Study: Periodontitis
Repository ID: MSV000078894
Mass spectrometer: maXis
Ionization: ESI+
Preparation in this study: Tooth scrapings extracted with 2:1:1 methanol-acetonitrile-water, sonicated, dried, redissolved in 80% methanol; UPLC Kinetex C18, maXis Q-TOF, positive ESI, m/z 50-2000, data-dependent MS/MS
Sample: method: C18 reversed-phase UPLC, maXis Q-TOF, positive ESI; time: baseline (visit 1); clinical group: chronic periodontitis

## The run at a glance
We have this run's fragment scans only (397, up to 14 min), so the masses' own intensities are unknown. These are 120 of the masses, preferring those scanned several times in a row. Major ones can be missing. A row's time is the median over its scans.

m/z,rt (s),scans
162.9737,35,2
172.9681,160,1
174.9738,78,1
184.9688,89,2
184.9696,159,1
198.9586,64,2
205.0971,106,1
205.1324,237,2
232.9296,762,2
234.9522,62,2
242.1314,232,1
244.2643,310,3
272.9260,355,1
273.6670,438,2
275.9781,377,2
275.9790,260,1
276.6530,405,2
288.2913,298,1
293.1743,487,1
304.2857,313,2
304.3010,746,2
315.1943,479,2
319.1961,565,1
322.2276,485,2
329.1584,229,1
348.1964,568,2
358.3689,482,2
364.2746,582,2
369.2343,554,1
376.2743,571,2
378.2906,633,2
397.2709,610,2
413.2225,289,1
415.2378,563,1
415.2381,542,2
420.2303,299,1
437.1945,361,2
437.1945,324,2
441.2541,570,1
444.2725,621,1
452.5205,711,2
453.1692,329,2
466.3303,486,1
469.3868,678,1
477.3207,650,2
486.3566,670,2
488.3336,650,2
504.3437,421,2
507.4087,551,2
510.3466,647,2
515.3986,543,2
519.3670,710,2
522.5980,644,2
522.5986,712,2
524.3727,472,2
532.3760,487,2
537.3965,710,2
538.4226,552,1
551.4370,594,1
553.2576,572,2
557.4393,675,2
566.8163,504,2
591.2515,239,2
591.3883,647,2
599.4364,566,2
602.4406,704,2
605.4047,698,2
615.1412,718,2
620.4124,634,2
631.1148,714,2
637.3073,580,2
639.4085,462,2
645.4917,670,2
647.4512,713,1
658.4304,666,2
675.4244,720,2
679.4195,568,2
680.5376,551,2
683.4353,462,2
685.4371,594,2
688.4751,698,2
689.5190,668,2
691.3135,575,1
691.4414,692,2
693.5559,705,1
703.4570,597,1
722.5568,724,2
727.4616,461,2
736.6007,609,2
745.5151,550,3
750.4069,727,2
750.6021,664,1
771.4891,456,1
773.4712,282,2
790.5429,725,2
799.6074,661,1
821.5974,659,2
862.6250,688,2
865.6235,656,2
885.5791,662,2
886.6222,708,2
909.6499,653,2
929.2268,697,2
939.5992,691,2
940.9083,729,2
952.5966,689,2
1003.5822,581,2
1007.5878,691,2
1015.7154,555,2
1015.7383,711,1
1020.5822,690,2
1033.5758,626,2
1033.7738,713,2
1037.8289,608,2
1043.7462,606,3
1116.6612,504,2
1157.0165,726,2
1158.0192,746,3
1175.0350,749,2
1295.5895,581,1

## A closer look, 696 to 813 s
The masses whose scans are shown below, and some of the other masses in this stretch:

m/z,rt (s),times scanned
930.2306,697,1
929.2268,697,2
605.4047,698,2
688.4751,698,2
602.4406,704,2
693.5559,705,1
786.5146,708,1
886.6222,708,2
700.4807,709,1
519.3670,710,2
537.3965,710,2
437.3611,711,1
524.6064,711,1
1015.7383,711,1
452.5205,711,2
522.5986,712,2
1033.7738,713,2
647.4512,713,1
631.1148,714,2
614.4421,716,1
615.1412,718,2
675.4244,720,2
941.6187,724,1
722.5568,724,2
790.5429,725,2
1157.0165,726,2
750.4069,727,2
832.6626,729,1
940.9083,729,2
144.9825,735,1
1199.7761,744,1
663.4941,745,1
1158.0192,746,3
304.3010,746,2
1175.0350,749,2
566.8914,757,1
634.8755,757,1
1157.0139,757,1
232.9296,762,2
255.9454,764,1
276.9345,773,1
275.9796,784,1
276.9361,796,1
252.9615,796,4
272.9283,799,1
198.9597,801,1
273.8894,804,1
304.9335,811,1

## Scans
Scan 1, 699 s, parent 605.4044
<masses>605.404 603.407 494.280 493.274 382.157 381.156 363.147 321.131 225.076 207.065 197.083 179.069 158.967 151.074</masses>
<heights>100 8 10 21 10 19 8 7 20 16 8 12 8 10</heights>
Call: Likely formula C33H58O8 ([M+Na]+, ion C33H58NaO8+).
Assigned peaks: 197.083 = C10H13O4+ | 381.156 = C17H26NaO8+ | 493.274 = C25H42NaO8+ | 605.404 = C33H58NaO8+ (precursor)

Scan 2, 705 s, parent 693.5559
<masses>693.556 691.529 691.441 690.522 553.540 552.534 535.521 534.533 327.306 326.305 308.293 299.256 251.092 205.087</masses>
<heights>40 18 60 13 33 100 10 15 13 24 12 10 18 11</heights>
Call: Likely formula C37H77N2O7P ([M+H]+, ion C37H78N2O7P+). Class: Organic phosphoric acids and derivatives. This scan alone may not settle the call.
Assigned peaks: 205.087 = C12H13O3+ | 299.256 = C18H35O3+ | 308.293 = C20H38NO+ | 326.305 = C20H40NO2+ | 327.306 = C24H39+ | 535.521 = C34H67N2O2+ | 552.534 = C35H70NO3+ | 693.556 = C37H78N2O7P+ (precursor)

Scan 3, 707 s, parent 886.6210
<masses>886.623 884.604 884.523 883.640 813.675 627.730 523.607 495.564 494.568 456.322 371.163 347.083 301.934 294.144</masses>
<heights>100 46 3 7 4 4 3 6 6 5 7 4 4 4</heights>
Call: The ion is C46H89NNaO13+. Another ion of the same compound would help confirm this.

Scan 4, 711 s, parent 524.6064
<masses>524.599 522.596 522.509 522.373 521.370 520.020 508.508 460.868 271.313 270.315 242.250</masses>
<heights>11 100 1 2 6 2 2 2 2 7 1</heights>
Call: Likely inorganic or metal-containing ion.

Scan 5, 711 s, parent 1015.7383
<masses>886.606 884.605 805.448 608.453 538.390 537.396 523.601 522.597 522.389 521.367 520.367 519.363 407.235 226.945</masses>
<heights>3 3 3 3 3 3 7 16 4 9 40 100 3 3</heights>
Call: Tentative composition C58H104NaO12+.

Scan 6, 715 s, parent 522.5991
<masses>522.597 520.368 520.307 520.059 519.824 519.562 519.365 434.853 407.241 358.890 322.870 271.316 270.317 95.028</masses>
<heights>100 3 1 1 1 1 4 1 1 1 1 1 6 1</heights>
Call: Tentative composition C36H76N+. This scan alone may not settle the call.

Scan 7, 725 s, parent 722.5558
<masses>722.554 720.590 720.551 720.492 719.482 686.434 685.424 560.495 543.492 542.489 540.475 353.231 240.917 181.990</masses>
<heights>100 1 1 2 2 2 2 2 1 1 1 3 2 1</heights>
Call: The ion is C40H77NNaO8+. Another ion of the same compound would help confirm this.

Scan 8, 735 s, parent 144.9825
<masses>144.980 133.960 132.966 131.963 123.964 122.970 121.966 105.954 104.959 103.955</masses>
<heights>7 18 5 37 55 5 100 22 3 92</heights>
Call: Likely inorganic or metal-containing ion.

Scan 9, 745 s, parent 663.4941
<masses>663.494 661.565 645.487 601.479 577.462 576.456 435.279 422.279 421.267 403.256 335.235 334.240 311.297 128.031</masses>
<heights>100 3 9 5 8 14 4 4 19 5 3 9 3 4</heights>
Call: [M+Na]+ of C36H68N2O7; a weak lead is Topostin D (D640), CCCCCCCCCCCCCC(CC(=O)NCC(=O)NC(CO)C(=O)O)OC(=O)CCCCCCCCCCCC(C)C or something close to it. Class: Carboxylic acids and derivatives.
Assigned peaks: 128.031 = C3H7NNaO3+ | 311.297 = C20H39O2+ | 334.240 = C20H32NO3+ | 403.256 = C21H36N2NaO4+ | 421.267 = C21H38N2NaO5+ | 435.279 = C22H40N2NaO5+ | 576.456 = C33H63NNaO5+ (loss of C3H5NO2) | 645.487 = C36H66N2NaO6+ (loss of H2O) | 663.494 = C36H68N2NaO7+ (precursor)

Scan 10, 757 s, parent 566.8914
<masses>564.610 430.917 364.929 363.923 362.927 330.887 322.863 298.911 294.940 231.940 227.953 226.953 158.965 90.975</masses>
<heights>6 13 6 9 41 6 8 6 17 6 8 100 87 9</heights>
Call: Likely salt cluster ion.

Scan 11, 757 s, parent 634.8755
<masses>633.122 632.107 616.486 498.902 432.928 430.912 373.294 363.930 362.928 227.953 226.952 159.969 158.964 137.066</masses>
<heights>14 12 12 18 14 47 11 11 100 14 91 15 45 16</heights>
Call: Likely salt cluster ion. This scan alone may not settle the call.

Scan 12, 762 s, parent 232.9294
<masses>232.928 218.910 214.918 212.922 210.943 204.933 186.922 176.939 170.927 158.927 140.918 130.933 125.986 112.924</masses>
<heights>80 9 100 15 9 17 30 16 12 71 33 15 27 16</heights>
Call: Likely inorganic or metal-containing ion.

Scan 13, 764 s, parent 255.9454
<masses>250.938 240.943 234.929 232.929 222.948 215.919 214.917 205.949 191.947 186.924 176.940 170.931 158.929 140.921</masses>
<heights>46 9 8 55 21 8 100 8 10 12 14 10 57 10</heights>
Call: Likely inorganic or metal-containing ion. This scan alone may not settle the call.

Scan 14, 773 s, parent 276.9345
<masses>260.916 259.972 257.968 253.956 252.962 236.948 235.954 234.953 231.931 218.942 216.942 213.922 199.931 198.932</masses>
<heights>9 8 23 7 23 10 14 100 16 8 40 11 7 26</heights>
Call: Likely inorganic or metal-containing ion.

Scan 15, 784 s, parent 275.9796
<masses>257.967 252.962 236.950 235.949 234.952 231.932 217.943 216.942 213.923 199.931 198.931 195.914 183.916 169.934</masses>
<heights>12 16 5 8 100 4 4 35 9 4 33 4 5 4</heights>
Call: Likely inorganic or metal-containing ion.

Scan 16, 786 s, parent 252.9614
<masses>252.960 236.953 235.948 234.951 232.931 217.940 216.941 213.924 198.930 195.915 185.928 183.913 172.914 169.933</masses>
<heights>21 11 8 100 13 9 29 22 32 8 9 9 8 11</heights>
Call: Mass differences fit H2O to 234.951, 2 H2O to 216.941, 3 H2O to 198.930. No confident formula. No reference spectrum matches.

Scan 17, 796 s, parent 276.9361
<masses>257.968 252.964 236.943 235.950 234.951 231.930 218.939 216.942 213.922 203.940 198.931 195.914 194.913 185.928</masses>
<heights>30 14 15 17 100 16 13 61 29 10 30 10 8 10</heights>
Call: Likely inorganic or metal-containing ion.

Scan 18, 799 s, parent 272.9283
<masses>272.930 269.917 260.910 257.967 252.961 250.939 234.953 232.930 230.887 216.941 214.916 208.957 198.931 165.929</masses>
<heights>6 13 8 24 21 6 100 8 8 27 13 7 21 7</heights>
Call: Likely inorganic or metal-containing ion. This scan alone may not settle the call.

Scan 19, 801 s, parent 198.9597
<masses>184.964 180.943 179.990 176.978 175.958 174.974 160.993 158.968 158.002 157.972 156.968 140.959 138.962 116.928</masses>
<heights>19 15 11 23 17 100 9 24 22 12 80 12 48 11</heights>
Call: Likely inorganic or metal-containing ion.

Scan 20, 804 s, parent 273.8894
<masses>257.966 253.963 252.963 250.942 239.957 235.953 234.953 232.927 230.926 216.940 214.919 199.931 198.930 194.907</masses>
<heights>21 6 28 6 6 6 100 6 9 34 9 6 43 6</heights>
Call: Likely inorganic or metal-containing ion.

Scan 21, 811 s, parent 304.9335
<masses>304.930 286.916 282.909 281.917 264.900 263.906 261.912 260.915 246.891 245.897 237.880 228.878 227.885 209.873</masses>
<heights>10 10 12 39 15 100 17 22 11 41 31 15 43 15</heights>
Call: Likely inorganic or metal-containing ion. This scan alone may not settle the call.

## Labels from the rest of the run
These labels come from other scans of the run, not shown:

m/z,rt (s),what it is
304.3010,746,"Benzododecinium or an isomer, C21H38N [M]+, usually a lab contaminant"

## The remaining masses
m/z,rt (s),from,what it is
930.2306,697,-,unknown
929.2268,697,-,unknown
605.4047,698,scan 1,probably C33H58O8 [M+Na]+
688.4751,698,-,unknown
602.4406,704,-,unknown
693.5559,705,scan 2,probably C37H77N2O7P [M+H]+
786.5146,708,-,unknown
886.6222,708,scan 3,probably C46H89NNaO13+
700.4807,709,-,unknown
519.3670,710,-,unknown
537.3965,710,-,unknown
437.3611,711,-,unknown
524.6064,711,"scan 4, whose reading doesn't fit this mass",unknown
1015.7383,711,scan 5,tentatively C58H104NaO12+
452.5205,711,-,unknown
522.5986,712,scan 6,tentatively C36H76N+
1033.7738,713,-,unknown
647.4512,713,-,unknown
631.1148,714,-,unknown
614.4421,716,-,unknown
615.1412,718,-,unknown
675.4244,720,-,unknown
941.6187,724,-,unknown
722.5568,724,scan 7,probably C40H77NNaO8+
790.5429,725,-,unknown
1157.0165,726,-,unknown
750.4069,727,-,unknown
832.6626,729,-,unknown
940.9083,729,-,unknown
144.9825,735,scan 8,probably an inorganic or metal-containing ion
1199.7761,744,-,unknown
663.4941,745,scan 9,"tentatively Topostin D (D640) or an isomer, C36H68N2O7 [M+Na]+"
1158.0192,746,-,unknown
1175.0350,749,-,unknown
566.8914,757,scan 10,probably a salt cluster ion
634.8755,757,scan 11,probably a salt cluster ion
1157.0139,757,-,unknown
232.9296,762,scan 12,probably an inorganic or metal-containing ion
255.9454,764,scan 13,probably an inorganic or metal-containing ion
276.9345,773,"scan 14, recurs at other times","probably an inorganic or metal-containing ion (perhaps background, or a peak's tail)"
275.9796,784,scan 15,probably an inorganic or metal-containing ion
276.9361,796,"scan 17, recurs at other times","probably an inorganic or metal-containing ion (perhaps background, or a peak's tail)"
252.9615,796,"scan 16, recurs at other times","unknown (perhaps background, or a peak's tail)"
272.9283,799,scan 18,probably an inorganic or metal-containing ion
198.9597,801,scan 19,probably an inorganic or metal-containing ion
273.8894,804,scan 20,probably an inorganic or metal-containing ion
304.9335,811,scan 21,probably an inorganic or metal-containing ion